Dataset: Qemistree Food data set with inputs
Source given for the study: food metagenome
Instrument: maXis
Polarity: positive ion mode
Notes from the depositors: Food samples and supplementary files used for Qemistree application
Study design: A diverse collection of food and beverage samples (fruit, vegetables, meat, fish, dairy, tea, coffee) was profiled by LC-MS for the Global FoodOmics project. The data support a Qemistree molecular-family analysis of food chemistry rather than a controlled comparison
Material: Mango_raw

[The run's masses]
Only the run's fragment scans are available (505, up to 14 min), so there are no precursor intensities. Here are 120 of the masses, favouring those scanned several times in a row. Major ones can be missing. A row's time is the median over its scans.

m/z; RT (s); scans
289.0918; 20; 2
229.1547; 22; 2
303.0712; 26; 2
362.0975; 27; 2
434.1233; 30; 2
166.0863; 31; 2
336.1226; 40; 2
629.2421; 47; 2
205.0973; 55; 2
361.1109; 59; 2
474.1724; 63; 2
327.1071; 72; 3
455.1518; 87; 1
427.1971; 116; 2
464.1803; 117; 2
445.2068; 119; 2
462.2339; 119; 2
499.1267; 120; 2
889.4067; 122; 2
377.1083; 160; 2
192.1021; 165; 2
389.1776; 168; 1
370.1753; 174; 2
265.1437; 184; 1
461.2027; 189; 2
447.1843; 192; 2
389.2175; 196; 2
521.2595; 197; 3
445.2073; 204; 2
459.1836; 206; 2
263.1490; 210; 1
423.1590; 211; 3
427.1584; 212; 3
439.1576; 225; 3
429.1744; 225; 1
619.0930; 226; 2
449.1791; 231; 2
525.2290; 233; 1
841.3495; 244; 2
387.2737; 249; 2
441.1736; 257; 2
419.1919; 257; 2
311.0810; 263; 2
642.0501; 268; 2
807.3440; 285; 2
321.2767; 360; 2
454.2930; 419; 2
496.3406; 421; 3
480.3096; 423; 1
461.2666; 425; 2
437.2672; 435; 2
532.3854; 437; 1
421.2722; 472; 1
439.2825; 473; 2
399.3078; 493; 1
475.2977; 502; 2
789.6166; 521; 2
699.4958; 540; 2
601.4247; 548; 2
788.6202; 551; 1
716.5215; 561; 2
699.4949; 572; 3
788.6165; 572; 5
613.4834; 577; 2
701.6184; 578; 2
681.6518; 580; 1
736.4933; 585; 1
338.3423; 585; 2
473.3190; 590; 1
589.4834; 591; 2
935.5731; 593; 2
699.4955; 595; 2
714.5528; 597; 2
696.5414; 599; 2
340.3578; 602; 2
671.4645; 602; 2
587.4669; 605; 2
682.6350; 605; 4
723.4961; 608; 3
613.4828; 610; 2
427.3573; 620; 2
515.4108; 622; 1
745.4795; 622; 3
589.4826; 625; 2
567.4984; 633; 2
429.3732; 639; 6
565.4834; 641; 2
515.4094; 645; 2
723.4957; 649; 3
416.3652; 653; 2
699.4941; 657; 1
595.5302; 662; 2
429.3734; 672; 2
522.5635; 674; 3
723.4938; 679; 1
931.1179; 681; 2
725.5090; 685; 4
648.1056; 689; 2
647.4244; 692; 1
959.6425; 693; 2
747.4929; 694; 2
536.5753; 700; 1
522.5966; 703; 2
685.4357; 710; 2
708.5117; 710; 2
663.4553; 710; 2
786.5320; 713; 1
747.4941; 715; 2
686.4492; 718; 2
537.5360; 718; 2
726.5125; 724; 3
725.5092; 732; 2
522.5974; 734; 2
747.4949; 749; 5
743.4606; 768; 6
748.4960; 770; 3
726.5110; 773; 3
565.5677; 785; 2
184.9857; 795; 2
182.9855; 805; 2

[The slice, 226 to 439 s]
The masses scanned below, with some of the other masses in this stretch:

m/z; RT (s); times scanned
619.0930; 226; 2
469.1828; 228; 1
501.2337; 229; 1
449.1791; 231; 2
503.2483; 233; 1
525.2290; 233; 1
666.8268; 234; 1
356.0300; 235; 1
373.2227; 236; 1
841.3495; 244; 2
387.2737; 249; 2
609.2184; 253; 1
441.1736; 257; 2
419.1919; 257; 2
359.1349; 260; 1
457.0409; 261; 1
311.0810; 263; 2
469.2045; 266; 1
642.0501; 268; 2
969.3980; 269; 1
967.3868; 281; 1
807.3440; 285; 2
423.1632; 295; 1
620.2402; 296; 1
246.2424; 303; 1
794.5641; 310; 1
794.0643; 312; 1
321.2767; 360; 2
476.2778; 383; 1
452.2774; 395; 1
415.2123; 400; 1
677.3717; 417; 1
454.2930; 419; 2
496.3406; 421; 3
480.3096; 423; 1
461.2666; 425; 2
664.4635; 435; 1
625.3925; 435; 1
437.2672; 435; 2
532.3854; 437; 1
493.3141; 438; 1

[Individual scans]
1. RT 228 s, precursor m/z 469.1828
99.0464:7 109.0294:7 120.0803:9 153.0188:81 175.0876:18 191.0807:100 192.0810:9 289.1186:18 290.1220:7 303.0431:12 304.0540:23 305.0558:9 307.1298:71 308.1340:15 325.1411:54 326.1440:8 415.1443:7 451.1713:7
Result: Mass differences fit C6H10O5 to 307.1298, C6H12O6 to 289.1186. Low-mass fragments fit 120.0803 C8H10N+.

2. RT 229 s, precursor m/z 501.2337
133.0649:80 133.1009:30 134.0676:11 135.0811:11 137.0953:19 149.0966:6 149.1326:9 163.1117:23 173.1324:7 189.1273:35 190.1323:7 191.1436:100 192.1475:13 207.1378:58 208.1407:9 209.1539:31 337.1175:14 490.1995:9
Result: Composition C24H37O11+; not identified further. Estimated probability 0.99.
Peak formulas, by exact mass:
209.1539 C13H21O2+
207.1378 C13H19O2+
191.1436 C13H19O+
189.1273 C13H17O+
173.1324 C13H17+
163.1117 C11H15O+
149.1326 C11H17+
149.0966 C10H13O+
137.0953 C9H13O+
135.0811 C9H11O+
133.1009 C10H13+
133.0649 C9H9O+

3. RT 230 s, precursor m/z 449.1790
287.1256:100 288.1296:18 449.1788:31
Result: Ion C21H30NaO9+, likely [M+Na]+ of C21H30O9; structure open. Estimated probability 0.93.
Peak formulas, by exact mass:
449.1788 C21H30NaO9+ (precursor)
287.1256 C15H20NaO4+

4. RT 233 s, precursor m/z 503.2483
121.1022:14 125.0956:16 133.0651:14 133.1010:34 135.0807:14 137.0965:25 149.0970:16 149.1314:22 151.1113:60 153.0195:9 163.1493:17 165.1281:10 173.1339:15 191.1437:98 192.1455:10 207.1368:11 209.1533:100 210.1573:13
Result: Ion C24H39O11+, likely [M+H]+ of C24H38O11; structure open. Estimated probability 0.96. Likely class: Fatty Acyls.
Possible structures for C24H38O11 [M+H]+ (probability):
CC1=C(C=CC(C)OC2OC(COC3OCC(O)C(O)C3O)C(O)C(O)C2O)C(C)(C)CC(=O)C1, p=0.25
CC1=CC(=O)CC(C)(C)C1C=CC(C)OC1OC(COC2OC(CO)C(O)C2O)C(O)C(O)C1O, p=0.07
CC1=C(C=CC(C)OC2OC(CO)C(O)C(O)C2OC2OCC(O)(CO)C2O)C(C)(C)CC(=O)C1, p=0.05
3-Oxo-alpha-ionol 9-[apiosyl-(1->6)-glucoside], CC1=CC(=O)CC(C)(C)C1C=CC(C)OC1OC(COC2OCC(O)(CO)C2O)C(O)C(O)C1O, p=0.03
not listed, p=0.60
Peak formulas, by exact mass:
209.1533 C13H21O2+
191.1437 C13H19O+
165.1281 C11H17O+
151.1113 C10H15O+
149.0970 C10H13O+
137.0965 C9H13O+
135.0807 C9H11O+
133.1010 C10H13+
133.0651 C9H9O+
125.0956 C8H13O+
121.1022 C9H13+

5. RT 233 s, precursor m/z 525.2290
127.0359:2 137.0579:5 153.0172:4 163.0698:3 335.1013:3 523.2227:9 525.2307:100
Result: Elutes with scan 4, and together they fit one molecule, C24H38O11, as [M+H]+ there and [M+Na]+ here. So this ion is probably C24H38NaO11+.

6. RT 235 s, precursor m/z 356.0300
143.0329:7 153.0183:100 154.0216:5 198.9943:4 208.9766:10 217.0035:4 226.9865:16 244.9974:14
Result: Mass differences fit C5H7NO3 to 226.9865.

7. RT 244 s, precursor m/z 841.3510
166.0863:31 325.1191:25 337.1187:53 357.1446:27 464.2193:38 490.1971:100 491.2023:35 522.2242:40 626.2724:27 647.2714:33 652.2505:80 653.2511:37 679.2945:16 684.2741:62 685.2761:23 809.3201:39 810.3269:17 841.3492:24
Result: [M+H]+ of C41H52N4O15; a weak lead is COC(=O)C1C(=O)c2c([nH]c(Cc3[nH]c(C=O)c(C)c3CCOC3OC(CO)C(O)C(O)C3O)c2C)C1c1[nH]c(CC2NC(=O)C(C(O)CO)=C2C)c(C)c1CCC(=O)O or something close to it. Estimated probability 0.69. Likely class: Tetrapyrroles and derivatives.
Peak formulas, by exact mass:
841.3492 C41H53N4O15+ (precursor)
679.2945 C34H47O14+
652.2505 C33H38N3O11+
626.2724 C32H40N3O10+
522.2242 C28H32N3O7+
490.1971 C27H28N3O6+
464.2193 C26H30N3O5+
357.1446 C19H21N2O5+
337.1187 C19H17N2O4+
325.1191 C18H17N2O4+
166.0863 C9H12NO2+

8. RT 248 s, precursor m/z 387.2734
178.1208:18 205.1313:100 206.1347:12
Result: Composition C20H36N4NaO2+; not identified further. Estimated probability 0.98.
Peak formulas, by exact mass:
205.1313 C10H18N2NaO+
178.1208 C9H17NNaO+

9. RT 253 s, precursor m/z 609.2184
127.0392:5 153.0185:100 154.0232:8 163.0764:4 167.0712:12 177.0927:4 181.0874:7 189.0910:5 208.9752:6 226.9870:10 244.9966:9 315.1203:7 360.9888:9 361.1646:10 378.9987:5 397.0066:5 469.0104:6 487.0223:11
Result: Ion C29H37O14+, likely [M+H]+ of C29H36O14; structure open. Estimated probability 0.75.
Peak formulas, by exact mass:
361.1646 C20H25O6+
189.0910 C12H13O2+
167.0712 C9H11O3+
163.0764 C10H11O2+
153.0185 C7H5O4+
127.0392 C6H7O3+

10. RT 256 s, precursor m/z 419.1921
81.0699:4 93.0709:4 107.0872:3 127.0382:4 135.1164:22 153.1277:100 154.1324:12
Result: Best ion formula, uncertain: C19H31O10+. Estimated probability 0.75.
Peak formulas, by exact mass:
153.1277 C10H17O+
135.1164 C10H15+
93.0709 C7H9+
81.0699 C6H9+

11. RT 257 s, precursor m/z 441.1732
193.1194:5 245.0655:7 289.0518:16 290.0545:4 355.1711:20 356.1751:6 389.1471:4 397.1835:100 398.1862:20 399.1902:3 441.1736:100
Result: Ion C19H30NaO10+, likely [M+Na]+ of C19H30O10; structure open. Estimated probability 0.92.
Peak formulas, by exact mass:
441.1736 C19H30NaO10+ (precursor)
397.1835 C18H30NaO8+ (loss of CO2)
245.0655 C10H13O7+
193.1194 C10H18NaO2+

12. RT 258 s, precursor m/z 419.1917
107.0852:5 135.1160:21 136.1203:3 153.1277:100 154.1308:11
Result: Comes out with scan 11, and together they fit one molecule, C19H30O10, as [M+Na]+ there and [M+H]+ here. So this ion is probably C19H31O10+.
Peak formulas, by exact mass:
153.1277 C10H17O+
135.1160 C10H15+
107.0852 C8H11+

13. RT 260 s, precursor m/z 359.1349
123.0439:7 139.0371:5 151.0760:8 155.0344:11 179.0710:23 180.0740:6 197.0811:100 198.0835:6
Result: Ion C16H23O9+, likely [M+H]+ of C16H22O9; structure open. Estimated probability 0.99. Likely class: Organooxygen compounds.
Peak formulas, by exact mass:
197.0811 C10H13O4+
179.0710 C10H11O3+
155.0344 C7H7O4+
151.0760 C9H11O2+
123.0439 C7H7O2+

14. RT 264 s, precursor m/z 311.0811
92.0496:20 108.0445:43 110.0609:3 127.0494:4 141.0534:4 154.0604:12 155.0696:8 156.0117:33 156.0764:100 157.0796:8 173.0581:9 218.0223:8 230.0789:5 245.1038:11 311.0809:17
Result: Likely Sulfadimethoxine, COc1cc(NS(=O)(=O)c2ccc(N)cc2)nc(OC)n1 (C12H14N4O4S, [M+H]+). Estimated probability 0.79.
Possible structures for C12H14N4O4S [M+H]+ (probability):
Sulfadimethoxine, COc1cc(NS(=O)(=O)c2ccc(N)cc2)nc(OC)n1, p=0.79
sulphamoprine, COc1cc(OC)nc(NS(=O)(=O)c2ccc(N)cc2)n1, p=0.09
Sulfadoxine, COc1ncnc(NS(=O)(=O)c2ccc(N)cc2)c1OC, p=0.05
not listed, p=0.07
Peak formulas, by exact mass:
311.0809 C12H15N4O4S+ (precursor)
245.1038 C12H13N4O2+ (loss of H2O2S)
218.0223 C6H8N3O4S+ from *S(=O)(=O)Nc1cc(OC)nc(OC)n1
156.0764 C6H10N3O2+ from *Nc1cc(OC)nc(OC)n1
156.0117 C6H6NO2S+ from *S(=O)(=O)c1ccc(N)cc1
155.0696 C8H11O3+
154.0604 C6H8N3O2+ from *Nc1cc(OC)nc(OC)n1
108.0445 C6H6NO+
92.0496 C6H6N+ from *c1ccc(N)cc1

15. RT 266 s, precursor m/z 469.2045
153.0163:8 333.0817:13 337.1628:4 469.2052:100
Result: Composition C21H34NaO10+; not identified further. Estimated probability 0.91.
Peak formulas, by exact mass:
469.2052 C21H34NaO10+ (precursor)
337.1628 C16H26NaO6+
333.0817 C13H17O10+
153.0163 C5H6NaO4+

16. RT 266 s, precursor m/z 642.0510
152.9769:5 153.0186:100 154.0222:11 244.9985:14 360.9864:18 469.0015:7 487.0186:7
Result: Candidate ion formulas, none certain: C17H27ClN3O17P2+ 0.12.

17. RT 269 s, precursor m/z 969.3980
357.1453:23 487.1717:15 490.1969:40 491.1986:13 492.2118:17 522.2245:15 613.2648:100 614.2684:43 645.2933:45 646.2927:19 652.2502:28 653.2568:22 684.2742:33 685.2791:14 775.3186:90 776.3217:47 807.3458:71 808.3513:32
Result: Ion C47H61N4O18+, likely [M+H]+ of C47H60N4O18; structure open. Estimated probability 0.92. Likely class: Tetrapyrroles and derivatives.
Peak formulas, by exact mass:
807.3458 C41H51N4O13+
653.2568 C30H41N2O14+
652.2502 C33H38N3O11+
646.2927 C26H48NO17+
645.2933 C35H41N4O8+
492.2118 C27H30N3O6+
490.1969 C27H28N3O6+
357.1453 C19H21N2O5+

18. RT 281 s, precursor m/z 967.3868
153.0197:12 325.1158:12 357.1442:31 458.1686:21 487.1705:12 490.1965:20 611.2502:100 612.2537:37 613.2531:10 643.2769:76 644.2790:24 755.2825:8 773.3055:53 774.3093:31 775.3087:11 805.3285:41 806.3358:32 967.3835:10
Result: Ion C47H59N4O18+, likely [M+H]+ of C47H58N4O18; structure open. Estimated probability 0.83.
Possible structures for C47H58N4O18 [M+H]+ (probability):
C=CC1=C(C)C(=Cc2[nH]c(C3c4[nH]c(Cc5[nH]c(C=O)c(C)c5CCOC5OC(CO)C(O)C(O)C5O)c(C)c4C(=O)C3C(=O)OC)c(CCC(=O)OC3OC(CO)C(O)C(O)C3O)c2C)NC1=O (in silico), p=0.16
not listed, p=0.84
Peak formulas, by exact mass:
967.3835 C47H59N4O18+ (precursor)
774.3093 C37H48N3O15+
755.2825 C41H43N2O12+
643.2769 C35H39N4O8+
490.1965 C27H28N3O6+
357.1442 C19H21N2O5+
325.1158 C15H19NO7+•

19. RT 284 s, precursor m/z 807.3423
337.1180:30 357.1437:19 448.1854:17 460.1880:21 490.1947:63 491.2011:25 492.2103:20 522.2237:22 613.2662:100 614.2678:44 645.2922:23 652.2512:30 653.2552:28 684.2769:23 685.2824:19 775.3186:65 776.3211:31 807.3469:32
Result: [M+H]+ of C41H50N4O13; a weak lead is C=CC1=C(C)C(Cc2[nH]c(C3c4[nH]c(Cc5[nH]c(C=O)c(C)c5CCOC5OC(CO)C(O)C(O)C5O)c(C)c4C(=O)C3C(=O)OC)c(CCC(=O)O)c2C)NC1=O or something close to it. Estimated probability 0.62. Likely class: Tetrapyrroles and derivatives.
Peak formulas, by exact mass:
807.3469 C41H51N4O13+ (precursor)
775.3186 C40H47N4O12+ (loss of CH4O)
685.2824 C34H43N3O12+•
684.2769 C34H42N3O12+
652.2512 C33H38N3O11+
645.2922 C35H41N4O8+
522.2237 C28H32N3O7+
492.2103 C24H32N2O9+•
491.2011 C24H31N2O9+
490.1947 C24H30N2O9+•
460.1880 C26H26N3O5+
448.1854 C25H26N3O5+
357.1437 C19H21N2O5+
337.1180 C19H17N2O4+

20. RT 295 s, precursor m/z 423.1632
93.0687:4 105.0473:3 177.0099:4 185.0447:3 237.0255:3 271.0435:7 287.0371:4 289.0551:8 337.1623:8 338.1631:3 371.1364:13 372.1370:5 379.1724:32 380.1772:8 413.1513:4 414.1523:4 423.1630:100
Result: Best ion formula, uncertain: C19H28NaO9+. Estimated probability 0.76.
Peak formulas, by exact mass:
423.1630 C19H28NaO9+ (precursor)
379.1724 C18H28NaO7+ (loss of CO2)
337.1623 C16H26NaO6+ (loss of C3H2O3)
289.0551 C11H13O9+
287.0371 C9H12NaO9+
271.0435 C9H12NaO8+
185.0447 C8H9O5+

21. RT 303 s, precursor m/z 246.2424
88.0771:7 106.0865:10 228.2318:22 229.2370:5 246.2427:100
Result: Composition C14H32NO2+; not identified further. Estimated probability 1.00. Likely class: Fatty Acyls.
Peak formulas, by exact mass:
246.2427 C14H32NO2+ (precursor)
228.2318 C14H30NO+ (loss of H2O)

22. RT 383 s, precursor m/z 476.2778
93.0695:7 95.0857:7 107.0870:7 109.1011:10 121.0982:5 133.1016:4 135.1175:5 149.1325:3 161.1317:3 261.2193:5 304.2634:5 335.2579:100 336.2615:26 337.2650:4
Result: LPE 18:3, C23H42NO7P, [M+H]+; lysophosphatidylethanolamine by its class-specific fragments.
Peak formulas, by exact mass:
335.2579 C21H35O3+
304.2634 C20H34NO+
135.1175 C10H15+
109.1011 C8H13+
95.0857 C7H11+
93.0695 C7H9+

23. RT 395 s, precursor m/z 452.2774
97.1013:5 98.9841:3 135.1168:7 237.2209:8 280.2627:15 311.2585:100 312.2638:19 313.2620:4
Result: [M+H]+ of LPE 16:1, C21H42NO7P (rule-based lipid annotation).
Peak formulas, by exact mass:
311.2585 C19H35O3+
280.2627 C18H34NO+
237.2209 C16H29O+
135.1168 C10H15+
97.1013 C7H13+

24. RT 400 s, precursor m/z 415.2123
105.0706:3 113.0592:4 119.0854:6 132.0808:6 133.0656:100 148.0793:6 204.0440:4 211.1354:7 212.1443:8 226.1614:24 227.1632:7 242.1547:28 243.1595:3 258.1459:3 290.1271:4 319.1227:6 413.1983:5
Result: Best ion formula, uncertain: C24H31O6+. Estimated probability 0.55.
Possible structures for C24H30O6 [M+H]+ (probability):
CCc1ccc(C2OC3COC(c4ccc(CC)cc4)OC3C(C(O)CO)O2)cc1, p=0.19
not listed, p=0.81
Peak formulas, by exact mass:
133.0656 C9H9O+
119.0854 C9H11+
113.0592 C6H9O2+

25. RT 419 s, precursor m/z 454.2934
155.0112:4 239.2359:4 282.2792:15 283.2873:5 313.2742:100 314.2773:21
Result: lysophosphatidylethanolamine; LPE 16:0; C21H44NO7P; [M+H]+.
Peak formulas, by exact mass:
313.2742 C19H37O3+
282.2792 C18H36NO+
155.0112 C3H8O5P+

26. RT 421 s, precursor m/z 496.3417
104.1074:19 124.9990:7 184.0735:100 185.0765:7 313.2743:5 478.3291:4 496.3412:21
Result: lysophosphatidylcholine; LPC 16:0; C24H50NO7P; [M+H]+.
Peak formulas, by exact mass:
496.3412 C24H51NO7P+ (precursor)
478.3291 C24H49NO6P+ (loss of H2O)
313.2743 C19H37O3+
184.0735 C5H15NO4P+
124.9990 C2H6O4P+
104.1074 C5H14NO+

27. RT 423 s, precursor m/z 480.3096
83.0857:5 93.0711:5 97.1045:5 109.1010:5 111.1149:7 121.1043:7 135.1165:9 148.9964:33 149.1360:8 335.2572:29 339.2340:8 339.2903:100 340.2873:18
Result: LPE 18:1, C23H46NO7P, [M+H]+; lysophosphatidylethanolamine by its class-specific fragments. Double-bond position and branching are not determined.
Peak formulas, by exact mass:
339.2903 C21H39O3+
335.2572 C21H35O3+
135.1165 C10H15+
109.1010 C8H13+
83.0857 C6H11+

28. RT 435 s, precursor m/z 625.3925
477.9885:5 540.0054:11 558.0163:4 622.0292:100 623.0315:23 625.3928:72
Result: Best ion formula, uncertain: C34H57O10+. This spectrum alone may not be enough to confirm it. Much of the strong signal is not assigned to this ion.

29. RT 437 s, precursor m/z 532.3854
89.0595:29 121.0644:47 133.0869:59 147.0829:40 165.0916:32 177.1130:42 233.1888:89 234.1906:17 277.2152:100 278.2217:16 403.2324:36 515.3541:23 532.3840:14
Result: Composition C28H54NO8+; not identified further.

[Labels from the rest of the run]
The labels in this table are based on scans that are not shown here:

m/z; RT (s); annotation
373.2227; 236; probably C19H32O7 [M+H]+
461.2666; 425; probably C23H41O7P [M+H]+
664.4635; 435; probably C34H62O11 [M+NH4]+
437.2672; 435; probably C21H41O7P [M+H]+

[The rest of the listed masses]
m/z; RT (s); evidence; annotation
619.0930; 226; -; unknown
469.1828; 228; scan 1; unknown
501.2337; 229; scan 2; C24H37O11+
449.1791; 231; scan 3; probably C21H30O9 [M+Na]+
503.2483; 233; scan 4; probably C24H38O11 [M+H]+
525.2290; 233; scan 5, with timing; probably [M+Na]+ of the molecule that gives 503.2483 (C24H38O11)
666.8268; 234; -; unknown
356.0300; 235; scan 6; unknown
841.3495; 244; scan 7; tentatively COC(=O)C1C(=O)c2c([nH]c(Cc3[nH]c(C=O)c(C)c3CCOC3OC(CO)C(O)C(O)C3O)c2C)C1c1[nH]c(CC2NC(=O)C(C(O)CO)=C2C)c(C)c1CCC(=O)O or an isomer, C41H52N4O15 [M+H]+
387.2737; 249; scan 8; C20H36N4NaO2+
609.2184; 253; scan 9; probably C29H36O14 [M+H]+
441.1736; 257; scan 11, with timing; probably [M+Na]+ of the molecule that gives 419.1919 (C19H30O10)
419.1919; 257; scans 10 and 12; probably C19H30O10 [M+H]+
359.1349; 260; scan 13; probably C16H22O9 [M+H]+
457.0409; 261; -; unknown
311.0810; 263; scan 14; likely Sulfadimethoxine, C12H14N4O4S [M+H]+, often an added standard
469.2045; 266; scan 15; C21H34NaO10+
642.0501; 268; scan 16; unknown
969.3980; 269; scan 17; probably C47H60N4O18 [M+H]+
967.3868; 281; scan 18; probably C47H58N4O18 [M+H]+
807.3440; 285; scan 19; tentatively C=CC1=C(C)C(Cc2[nH]c(C3c4[nH]c(Cc5[nH]c(C=O)c(C)c5CCOC5OC(CO)C(O)C(O)C5O)c(C)c4C(=O)C3C(=O)OC)c(CCC(=O)O)c2C)NC1=O or an isomer, C41H50N4O13 [M+H]+
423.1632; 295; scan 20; tentatively C19H28NaO9+
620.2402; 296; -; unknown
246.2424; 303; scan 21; C14H32NO2+
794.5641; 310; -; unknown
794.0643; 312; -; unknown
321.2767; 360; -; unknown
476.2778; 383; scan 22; LPE 18:3, C23H42NO7P [M+H]+
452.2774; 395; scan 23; LPE 16:1, C21H42NO7P [M+H]+
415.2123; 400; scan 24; tentatively C24H31O6+
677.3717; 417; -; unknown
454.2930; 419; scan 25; LPE 16:0, C21H44NO7P [M+H]+
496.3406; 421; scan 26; LPC 16:0, C24H50NO7P [M+H]+
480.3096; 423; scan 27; LPE 18:1, C23H46NO7P [M+H]+
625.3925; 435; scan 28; tentatively C34H57O10+ (the spectrum may be mixed)
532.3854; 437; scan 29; probably C28H54NO8+
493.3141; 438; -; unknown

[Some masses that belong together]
- At 233 s, 2 masses probably come from one molecule, C24H38O11: 503.2483 [M+H]+ and 525.2290 [M+Na]+.
- At 257 s, 2 masses probably come from one molecule, C19H30O10: 419.1919 [M+H]+ and 441.1736 [M+Na]+.